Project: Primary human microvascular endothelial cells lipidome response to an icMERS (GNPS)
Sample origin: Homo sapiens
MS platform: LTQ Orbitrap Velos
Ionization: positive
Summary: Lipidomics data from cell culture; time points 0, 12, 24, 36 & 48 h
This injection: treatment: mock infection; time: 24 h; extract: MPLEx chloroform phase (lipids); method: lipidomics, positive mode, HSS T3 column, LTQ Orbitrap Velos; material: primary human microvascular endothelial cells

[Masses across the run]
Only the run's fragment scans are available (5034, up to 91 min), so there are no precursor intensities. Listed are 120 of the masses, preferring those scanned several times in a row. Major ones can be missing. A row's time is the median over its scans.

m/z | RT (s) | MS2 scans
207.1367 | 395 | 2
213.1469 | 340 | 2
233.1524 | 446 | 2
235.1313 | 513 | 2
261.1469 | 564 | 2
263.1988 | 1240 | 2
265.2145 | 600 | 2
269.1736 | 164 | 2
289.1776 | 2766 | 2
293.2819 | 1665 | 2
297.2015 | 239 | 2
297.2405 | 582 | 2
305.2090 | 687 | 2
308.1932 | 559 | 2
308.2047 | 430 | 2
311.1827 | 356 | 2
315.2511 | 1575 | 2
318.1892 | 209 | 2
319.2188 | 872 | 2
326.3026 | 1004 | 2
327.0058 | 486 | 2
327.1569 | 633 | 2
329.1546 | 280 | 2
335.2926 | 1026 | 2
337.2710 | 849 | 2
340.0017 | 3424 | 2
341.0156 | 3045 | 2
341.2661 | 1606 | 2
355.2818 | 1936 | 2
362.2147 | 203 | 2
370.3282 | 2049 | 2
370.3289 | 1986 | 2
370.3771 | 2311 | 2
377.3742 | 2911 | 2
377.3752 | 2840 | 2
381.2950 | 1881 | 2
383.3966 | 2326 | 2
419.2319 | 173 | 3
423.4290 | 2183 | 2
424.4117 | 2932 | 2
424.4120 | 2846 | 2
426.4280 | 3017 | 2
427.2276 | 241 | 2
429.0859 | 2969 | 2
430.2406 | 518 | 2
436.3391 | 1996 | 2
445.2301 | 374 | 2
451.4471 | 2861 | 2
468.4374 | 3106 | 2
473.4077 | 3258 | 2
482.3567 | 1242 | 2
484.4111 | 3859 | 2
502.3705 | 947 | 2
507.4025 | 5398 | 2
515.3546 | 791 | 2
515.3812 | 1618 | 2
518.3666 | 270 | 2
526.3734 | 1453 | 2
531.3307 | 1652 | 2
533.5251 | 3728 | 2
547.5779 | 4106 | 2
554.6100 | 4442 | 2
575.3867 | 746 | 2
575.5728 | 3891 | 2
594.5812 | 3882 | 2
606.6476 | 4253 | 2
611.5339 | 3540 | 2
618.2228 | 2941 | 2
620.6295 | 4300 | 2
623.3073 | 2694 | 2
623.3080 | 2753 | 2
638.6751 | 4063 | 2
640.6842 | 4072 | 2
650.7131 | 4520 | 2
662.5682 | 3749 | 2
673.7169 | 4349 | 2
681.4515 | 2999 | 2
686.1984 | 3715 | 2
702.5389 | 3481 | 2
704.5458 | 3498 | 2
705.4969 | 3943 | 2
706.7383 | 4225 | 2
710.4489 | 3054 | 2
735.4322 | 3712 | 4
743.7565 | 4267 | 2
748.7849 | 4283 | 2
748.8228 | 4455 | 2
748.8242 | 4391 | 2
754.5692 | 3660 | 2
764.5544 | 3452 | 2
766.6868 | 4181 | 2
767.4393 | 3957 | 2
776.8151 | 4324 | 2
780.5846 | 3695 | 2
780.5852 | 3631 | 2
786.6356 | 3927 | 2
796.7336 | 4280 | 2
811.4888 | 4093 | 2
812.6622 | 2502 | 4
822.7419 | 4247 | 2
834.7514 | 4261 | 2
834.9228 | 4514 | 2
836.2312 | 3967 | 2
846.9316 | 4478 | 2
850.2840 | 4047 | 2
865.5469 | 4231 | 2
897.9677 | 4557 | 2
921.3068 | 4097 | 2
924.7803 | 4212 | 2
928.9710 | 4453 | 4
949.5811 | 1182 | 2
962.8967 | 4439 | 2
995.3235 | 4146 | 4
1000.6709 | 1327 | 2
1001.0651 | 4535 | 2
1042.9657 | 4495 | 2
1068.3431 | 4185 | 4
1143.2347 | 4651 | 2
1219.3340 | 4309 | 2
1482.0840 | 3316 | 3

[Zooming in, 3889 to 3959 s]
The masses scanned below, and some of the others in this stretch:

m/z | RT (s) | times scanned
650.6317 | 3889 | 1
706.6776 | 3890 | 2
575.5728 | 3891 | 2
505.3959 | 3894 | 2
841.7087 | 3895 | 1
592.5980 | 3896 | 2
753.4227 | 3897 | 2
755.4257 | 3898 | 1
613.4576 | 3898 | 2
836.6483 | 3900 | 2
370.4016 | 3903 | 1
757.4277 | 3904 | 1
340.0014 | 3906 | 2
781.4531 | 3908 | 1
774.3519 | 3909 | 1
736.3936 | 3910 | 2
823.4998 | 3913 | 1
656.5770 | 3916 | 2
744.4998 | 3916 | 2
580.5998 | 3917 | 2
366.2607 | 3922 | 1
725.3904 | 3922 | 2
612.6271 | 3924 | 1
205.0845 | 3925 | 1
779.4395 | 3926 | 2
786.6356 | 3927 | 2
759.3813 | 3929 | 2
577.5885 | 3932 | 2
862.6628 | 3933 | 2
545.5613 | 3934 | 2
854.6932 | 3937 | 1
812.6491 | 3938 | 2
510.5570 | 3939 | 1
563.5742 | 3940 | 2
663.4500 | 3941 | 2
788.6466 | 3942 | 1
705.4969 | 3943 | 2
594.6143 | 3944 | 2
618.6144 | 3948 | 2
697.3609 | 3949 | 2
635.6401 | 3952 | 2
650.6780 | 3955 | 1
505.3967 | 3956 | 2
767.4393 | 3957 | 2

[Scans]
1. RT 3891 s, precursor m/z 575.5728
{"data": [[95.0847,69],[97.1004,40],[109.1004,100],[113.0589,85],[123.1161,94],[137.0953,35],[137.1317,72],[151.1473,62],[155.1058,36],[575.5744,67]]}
Tentative composition C39H75O2+. (p = 0.56).
Annotated peaks: 95.0847: C7H11+ | 97.1004: C7H13+ | 109.1004: C8H13+ | 113.0589: C6H9O2+ | 123.1161: C9H15+ | 137.0953: C9H13O+ | 137.1317: C10H17+ | 151.1473: C11H19+ | 155.1058: C9H15O2+ | 575.5744: precursor

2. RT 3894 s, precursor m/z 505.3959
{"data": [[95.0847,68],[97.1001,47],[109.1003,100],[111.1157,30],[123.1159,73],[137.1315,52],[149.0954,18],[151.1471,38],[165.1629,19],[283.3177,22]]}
Formula candidates: C30H53N2O4+ 0.69. Top candidate: [M+H]+ of C30H52N2O4. Assuming C30H53N2O4+: assigned ions: 165.1629 C12H21+, 151.1471 C11H19+, 149.0954 C10H13O+, 137.1315 C10H17+, 123.1159 C9H15+, 111.1157 C8H15+, 109.1003 C8H13+, 97.1001 C7H13+, 95.0847 C7H11+.

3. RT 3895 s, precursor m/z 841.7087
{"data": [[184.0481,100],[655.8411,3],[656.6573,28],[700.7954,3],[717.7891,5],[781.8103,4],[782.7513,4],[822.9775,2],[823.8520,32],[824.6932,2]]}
Likely the lipid SM 44:2;O2 (C49H97N2O6P, [M+H]+). A better scan would help confirm this. (p = 0.84)

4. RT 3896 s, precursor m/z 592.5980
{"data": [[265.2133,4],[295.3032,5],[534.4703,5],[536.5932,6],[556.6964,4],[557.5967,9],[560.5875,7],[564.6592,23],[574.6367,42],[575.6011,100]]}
The ion is C39H78NO2+. A better scan would help confirm this.

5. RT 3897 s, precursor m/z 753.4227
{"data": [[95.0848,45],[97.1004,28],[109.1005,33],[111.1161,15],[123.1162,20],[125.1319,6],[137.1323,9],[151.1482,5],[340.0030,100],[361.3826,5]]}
Fragments with one fitting formula: 137.1323 C10H17+, 125.1319 C9H17+, 123.1162 C9H15+, 111.1161 C8H15+, 109.1005 C8H13+, 97.1004 C7H13+, 95.0848 C7H11+.

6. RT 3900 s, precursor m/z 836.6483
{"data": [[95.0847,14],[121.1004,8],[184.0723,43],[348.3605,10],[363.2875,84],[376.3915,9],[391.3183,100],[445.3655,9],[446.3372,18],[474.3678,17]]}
Tentative composition C49H91NO7P+. (p = 0.78).
Annotated peaks: 95.0847: C7H11+ | 121.1004: C9H13+ | 184.0723: C5H15NO4P+ | 348.3605: C24H46N+ | 363.2875: C23H39O3+ | 376.3915: C26H50N+ | 391.3183: C25H43O3+ | 445.3655: C29H49O3+ | 474.3678: C26H53NO4P+

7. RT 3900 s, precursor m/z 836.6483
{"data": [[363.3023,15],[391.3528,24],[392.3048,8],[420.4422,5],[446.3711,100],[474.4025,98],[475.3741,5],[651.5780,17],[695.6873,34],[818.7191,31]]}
Tentative composition C49H91NO7P+. A better scan would help confirm this. (p = 0.77).
Annotated peaks: 363.3023: C27H39+ | 446.3711: C29H50O3+• | 474.4025: C27H57NO3P+ | 475.3741: C30H51O4+ | 651.5780: C41H80O3P+

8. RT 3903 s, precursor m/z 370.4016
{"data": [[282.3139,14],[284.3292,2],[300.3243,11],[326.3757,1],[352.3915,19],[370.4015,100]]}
Likely formula C24H51NO ([M+H]+, ion C24H52NO+). (p = 0.82).
Annotated peaks: 282.3139: C19H40N+ (loss of C5H12O) | 284.3292: C19H42N+ (loss of C5H10O) | 300.3243: C19H42NO+ (loss of C5H10) | 352.3915: C24H50N+ (loss of H2O) | 370.4015: precursor

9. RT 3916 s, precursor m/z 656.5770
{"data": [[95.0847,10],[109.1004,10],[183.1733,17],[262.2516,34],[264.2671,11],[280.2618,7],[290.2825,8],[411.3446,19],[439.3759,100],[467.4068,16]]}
The ion is C39H78NO6+. (p = 1.00). Class: Glycerolipids.
Annotated peaks: 95.0847: C7H11+ | 109.1004: C8H13+ | 183.1733: C12H23O+ | 262.2516: C18H32N+ | 264.2671: C18H34N+ | 280.2618: C18H34NO+ | 290.2825: C20H36N+ | 411.3446: C25H47O4+ | 439.3759: C27H51O4+ | 467.4068: C29H55O4+

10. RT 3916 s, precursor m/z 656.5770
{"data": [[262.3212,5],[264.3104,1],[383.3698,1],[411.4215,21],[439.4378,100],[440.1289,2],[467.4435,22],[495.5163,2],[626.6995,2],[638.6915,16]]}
Tentative composition C39H78NO6+. A better scan would help confirm this.

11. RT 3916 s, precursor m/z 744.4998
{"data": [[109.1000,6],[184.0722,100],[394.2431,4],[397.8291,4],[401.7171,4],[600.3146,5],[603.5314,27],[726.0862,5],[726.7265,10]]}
Formula candidates: C43H70NO9+ 0.28. Fragments with one fitting formula: 109.1000 C8H13+.

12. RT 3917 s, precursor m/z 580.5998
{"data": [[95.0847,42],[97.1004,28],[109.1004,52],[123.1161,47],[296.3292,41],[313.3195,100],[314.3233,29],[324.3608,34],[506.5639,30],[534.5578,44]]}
Tentative composition C38H78NO2+. A better scan would help confirm this. (p = 0.78).
Annotated peaks: 95.0847: C7H11+ | 97.1004: C7H13+ | 109.1004: C8H13+ | 123.1161: C9H15+ | 296.3292: C20H42N+ | 324.3608: C22H46N+ | 506.5639: C35H72N+ (loss of C3H6O2) | 534.5578: C36H72NO+ (loss of C2H6O)

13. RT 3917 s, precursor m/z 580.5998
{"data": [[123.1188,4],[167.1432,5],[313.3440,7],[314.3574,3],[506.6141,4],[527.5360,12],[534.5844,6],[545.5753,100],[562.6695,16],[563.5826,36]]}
Tentative composition C38H78NO2+. A better scan would help confirm this. Much of the strong signal is not assigned to this ion.

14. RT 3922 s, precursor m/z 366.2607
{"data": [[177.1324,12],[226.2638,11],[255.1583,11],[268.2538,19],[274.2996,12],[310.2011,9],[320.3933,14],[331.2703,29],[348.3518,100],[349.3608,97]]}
Tentative composition C21H36NO4+. A better scan would help confirm this.

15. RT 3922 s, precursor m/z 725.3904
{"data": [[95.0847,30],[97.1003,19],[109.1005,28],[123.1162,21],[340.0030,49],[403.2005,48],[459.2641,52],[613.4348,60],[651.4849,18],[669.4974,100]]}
Fragments with one fitting formula: 123.1162 C9H15+, 109.1005 C8H13+, 97.1003 C7H13+, 95.0847 C7H11+.

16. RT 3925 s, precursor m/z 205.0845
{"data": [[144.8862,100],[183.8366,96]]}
Tentative composition C12H13O3+. A better scan would help confirm this.

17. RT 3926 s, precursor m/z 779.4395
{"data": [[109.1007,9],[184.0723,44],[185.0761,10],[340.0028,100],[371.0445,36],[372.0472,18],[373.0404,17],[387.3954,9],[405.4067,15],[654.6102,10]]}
Fragments with one fitting formula: 109.1007 C8H13+.

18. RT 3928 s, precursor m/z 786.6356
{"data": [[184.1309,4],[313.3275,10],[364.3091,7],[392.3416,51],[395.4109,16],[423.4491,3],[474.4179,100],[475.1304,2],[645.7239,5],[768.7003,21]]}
Tentatively the lipid PE O-40:2 (C45H88NO7P, [M+H]+). A better scan would help confirm this. (p = 0.50)

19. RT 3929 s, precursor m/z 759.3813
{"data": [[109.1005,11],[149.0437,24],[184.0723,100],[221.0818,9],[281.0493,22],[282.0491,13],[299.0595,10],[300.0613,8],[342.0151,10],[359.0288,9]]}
Fragments with one fitting formula: 149.0437 C5H9O5+, 109.1005 C8H13+.

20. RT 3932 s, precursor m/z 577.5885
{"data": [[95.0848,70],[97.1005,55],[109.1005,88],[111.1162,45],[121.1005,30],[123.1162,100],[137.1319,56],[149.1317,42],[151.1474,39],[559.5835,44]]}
Formula candidates: C39H77O2+ 0.87. Top candidate: [M+H]+ of C39H76O2. Assuming C39H77O2+: assigned product ions: 151.1474 C11H19+, 149.1317 C11H17+, 137.1319 C10H17+, 123.1162 C9H15+, 121.1005 C9H13+, 111.1162 C8H15+, 109.1005 C8H13+, 97.1005 C7H13+, 95.0848 C7H11+.

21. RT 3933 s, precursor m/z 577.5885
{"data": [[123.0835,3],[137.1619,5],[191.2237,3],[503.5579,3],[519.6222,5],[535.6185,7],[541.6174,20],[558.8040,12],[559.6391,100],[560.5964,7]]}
Tentative composition C39H77O2+. A better scan would help confirm this.

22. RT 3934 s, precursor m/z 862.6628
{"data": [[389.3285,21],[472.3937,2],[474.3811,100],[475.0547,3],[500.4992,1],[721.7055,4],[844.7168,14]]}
The ion is C51H93NO7P+. A better scan would help confirm this. (p = 0.93)

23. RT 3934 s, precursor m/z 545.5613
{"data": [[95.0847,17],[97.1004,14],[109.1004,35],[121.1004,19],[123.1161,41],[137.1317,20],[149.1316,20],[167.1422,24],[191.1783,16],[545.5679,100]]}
Formula candidates: C38H73O+ 0.87. Assuming C38H73O+: assigned ions: 191.1783 C14H23+, 167.1422 C11H19O+, 149.1316 C11H17+, 137.1317 C10H17+, 123.1161 C9H15+, 121.1004 C9H13+, 109.1004 C8H13+, 97.1004 C7H13+, 95.0847 C7H11+.

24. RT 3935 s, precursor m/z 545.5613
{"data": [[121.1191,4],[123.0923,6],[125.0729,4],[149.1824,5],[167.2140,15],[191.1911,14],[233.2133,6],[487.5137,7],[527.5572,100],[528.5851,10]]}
Tentative composition C38H73O+. Another ion of the same compound would help confirm this.

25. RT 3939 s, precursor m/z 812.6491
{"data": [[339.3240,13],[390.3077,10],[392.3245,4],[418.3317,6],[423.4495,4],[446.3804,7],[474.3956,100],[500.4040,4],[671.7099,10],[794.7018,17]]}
The ion is C47H91NO7P+. (p = 0.97). Class: Glycerophospholipids. A better scan would help confirm this.
Annotated peaks: 339.3240: C22H43O2+

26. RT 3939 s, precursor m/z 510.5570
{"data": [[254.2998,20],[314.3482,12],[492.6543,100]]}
The ion is C34H72NO+. A better scan would help confirm this.

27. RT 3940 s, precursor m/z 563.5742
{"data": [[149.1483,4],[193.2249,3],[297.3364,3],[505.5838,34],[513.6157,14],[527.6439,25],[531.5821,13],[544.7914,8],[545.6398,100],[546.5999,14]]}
Likely inorganic or metal-containing ion. (p = 0.65)

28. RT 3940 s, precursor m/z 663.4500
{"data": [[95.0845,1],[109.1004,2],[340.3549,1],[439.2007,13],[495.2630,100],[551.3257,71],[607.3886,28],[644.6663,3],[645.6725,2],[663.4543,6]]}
Likely Tris(2,4-di-tert-butylphenyl)phosphate, CC(C)(C)c1ccc(OP(=O)(Oc2ccc(C(C)(C)C)cc2C(C)(C)C)Oc2ccc(C(C)(C)C)cc2C(C)(C)C)c(C(C)(C)C)c1 or a close isomer (C42H63O4P, [M+H]+). (p = 0.75). Class: Organic phosphoric acids and derivatives.
Annotated peaks: 439.2007: C26H32O4P+ | 495.2630: C30H40O4P+ | 551.3257: C34H48O4P+ | 607.3886: C38H56O4P+ (loss of C4H8) | 663.4543: precursor
Structure candidates for C42H63O4P [M+H]+, most likely first: 40% Tris(2,4-di-tert-butylphenyl)phosphate, CC(C)(C)c1ccc(OP(=O)(Oc2ccc(C(C)(C)C)cc2C(C)(C)C)Oc2ccc(C(C)(C)C)cc2C(C)(C)C)c(C(C)(C)C)c1 | 4% tris(3,5-ditert-butylphenyl) phosphate, CC(C)(C)c1cc(OP(=O)(Oc2cc(C(C)(C)C)cc(C(C)(C)C)c2)Oc2cc(C(C)(C)C)cc(C(C)(C)C)c2)cc(C(C)(C)C)c1 | 56% not listed

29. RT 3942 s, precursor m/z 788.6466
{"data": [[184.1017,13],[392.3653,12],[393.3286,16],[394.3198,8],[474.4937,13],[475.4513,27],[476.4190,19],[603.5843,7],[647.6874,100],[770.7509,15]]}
Tentative composition C45H91NO7P+. (p = 0.70).
Annotated peaks: 476.4190: C27H59NO3P+ | 603.5843: C44H75+

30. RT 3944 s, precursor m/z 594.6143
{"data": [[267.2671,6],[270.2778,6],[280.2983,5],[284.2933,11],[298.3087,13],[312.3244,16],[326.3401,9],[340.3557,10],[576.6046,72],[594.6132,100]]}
Likely formula C39H79NO2 ([M+H]+, ion C39H80NO2+). (p = 0.88).
Annotated peaks: 267.2671: C18H35O+ | 270.2778: C17H36NO+ | 280.2983: C19H38N+ | 284.2933: C18H38NO+ | 298.3087: C19H40NO+ | 312.3244: C20H42NO+ | 326.3401: C21H44NO+ | 340.3557: C22H46NO+ | 576.6046: C39H78NO+ (loss of H2O) | 594.6132: precursor

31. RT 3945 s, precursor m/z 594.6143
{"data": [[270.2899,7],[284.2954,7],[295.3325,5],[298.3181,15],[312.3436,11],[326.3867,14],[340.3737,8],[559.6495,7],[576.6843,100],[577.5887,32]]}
The ion is C39H80NO2+. A better scan would help confirm this.

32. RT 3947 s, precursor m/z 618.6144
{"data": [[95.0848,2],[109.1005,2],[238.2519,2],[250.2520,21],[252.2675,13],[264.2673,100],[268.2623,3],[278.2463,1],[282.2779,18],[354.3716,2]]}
Level 3: Cer 18:1;O2/23:0 | C41H81NO3 | [M+H-H2O]+. Double-bond positions are not determined.
Annotated peaks: 250.2520: C17H32N+ | 252.2675: C17H34N+ | 264.2673: C18H34N+ | 282.2779: C18H36NO+

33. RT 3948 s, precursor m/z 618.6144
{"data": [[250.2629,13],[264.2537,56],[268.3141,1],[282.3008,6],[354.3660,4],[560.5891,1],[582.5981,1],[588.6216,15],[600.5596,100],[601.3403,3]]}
The ion is C41H80NO2+. A better scan would help confirm this. Much of the strong signal is not assigned to this ion.

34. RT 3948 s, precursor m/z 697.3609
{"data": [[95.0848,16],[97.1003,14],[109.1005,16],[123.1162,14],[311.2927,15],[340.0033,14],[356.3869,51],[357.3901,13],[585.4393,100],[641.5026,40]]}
Fragments with one fitting formula: 123.1162 C9H15+, 109.1005 C8H13+, 97.1003 C7H13+, 95.0848 C7H11+.

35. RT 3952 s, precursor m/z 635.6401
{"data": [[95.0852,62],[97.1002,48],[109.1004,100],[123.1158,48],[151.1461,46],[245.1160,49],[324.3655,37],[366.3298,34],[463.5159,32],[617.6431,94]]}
Tentative composition C41H83N2O2+. Another ion of the same compound would help confirm this.

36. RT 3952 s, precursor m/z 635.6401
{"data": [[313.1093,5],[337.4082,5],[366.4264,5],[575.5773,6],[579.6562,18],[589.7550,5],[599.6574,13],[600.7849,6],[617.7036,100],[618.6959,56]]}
Likely inorganic or metal-containing ion. (p = 0.65)

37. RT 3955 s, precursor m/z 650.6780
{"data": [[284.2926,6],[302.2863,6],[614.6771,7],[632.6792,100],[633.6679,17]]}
Likely inorganic or metal-containing ion. (p = 0.65)

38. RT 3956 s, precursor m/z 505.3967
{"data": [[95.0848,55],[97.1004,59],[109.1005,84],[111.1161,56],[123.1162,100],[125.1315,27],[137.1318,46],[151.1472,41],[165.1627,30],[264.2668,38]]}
Formula candidates: C30H53N2O4+ 0.65. Top candidate: [M+H]+ of C30H52N2O4. Assuming C30H53N2O4+: peaks explained: 264.2668 C18H34N+, 165.1627 C12H21+, 151.1472 C11H19+, 137.1318 C10H17+, 125.1315 C9H17+, 123.1162 C9H15+, 111.1161 C8H15+, 109.1005 C8H13+, 97.1004 C7H13+, 95.0848 C7H11+.

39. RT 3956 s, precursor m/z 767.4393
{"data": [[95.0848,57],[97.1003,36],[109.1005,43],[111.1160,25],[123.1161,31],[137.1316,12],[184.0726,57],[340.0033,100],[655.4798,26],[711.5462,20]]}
Fragments with one fitting formula: 137.1316 C10H17+, 123.1161 C9H15+, 111.1160 C8H15+, 109.1005 C8H13+, 97.1003 C7H13+, 95.0848 C7H11+.

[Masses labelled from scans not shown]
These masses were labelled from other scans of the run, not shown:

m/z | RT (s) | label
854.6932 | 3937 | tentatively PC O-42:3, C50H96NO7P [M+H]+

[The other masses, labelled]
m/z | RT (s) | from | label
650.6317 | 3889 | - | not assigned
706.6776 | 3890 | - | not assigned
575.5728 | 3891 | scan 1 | tentatively C39H75O2+
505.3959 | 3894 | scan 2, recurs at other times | not assigned (perhaps background, or a peak's tail)
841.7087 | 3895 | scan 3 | likely SM 44:2;O2, C49H97N2O6P [M+H]+
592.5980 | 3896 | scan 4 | probably C39H78NO2+
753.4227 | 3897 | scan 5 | not assigned
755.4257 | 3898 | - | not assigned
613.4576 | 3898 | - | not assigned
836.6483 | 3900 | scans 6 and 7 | tentatively C49H91NO7P+
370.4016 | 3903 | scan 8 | probably C24H51NO [M+H]+
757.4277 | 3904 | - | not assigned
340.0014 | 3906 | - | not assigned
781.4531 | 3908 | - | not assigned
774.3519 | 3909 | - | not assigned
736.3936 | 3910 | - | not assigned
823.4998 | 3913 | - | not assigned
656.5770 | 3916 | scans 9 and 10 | C39H78NO6+
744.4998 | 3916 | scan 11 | not assigned
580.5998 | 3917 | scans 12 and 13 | tentatively C38H78NO2+
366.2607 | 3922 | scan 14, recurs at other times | tentatively C21H36NO4+ (perhaps background, or a peak's tail)
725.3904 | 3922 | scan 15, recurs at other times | not assigned (perhaps background, or a peak's tail)
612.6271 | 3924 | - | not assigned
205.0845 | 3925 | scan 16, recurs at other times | tentatively C12H13O3+ (perhaps background, or a peak's tail)
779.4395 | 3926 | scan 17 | not assigned
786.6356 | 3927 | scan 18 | tentatively PE O-40:2, C45H88NO7P [M+H]+
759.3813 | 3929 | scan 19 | not assigned
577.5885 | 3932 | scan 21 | tentatively C39H77O2+
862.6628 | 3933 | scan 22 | probably C51H93NO7P+
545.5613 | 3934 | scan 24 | tentatively C38H73O+
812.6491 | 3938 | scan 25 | probably C47H91NO7P+
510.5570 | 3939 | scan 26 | probably C34H72NO+
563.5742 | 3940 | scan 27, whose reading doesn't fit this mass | not assigned
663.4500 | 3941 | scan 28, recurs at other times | likely Tris(2,4-di-tert-butylphenyl)phosphate or an isomer, C42H63O4P [M+H]+, usually a lab contaminant (perhaps background, or a peak's tail)
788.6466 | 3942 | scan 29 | tentatively C45H91NO7P+
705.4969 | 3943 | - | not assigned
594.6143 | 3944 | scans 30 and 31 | probably C39H79NO2 [M+H]+
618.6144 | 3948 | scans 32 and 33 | Cer 18:1;O2/23:0, C41H81NO3 [M+H-H2O]+
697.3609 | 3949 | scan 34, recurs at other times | not assigned (perhaps background, or a peak's tail)
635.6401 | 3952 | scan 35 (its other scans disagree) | tentatively C41H83N2O2+
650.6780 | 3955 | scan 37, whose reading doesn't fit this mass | not assigned
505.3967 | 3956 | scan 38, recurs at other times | not assigned (perhaps background, or a peak's tail)
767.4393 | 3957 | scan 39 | not assigned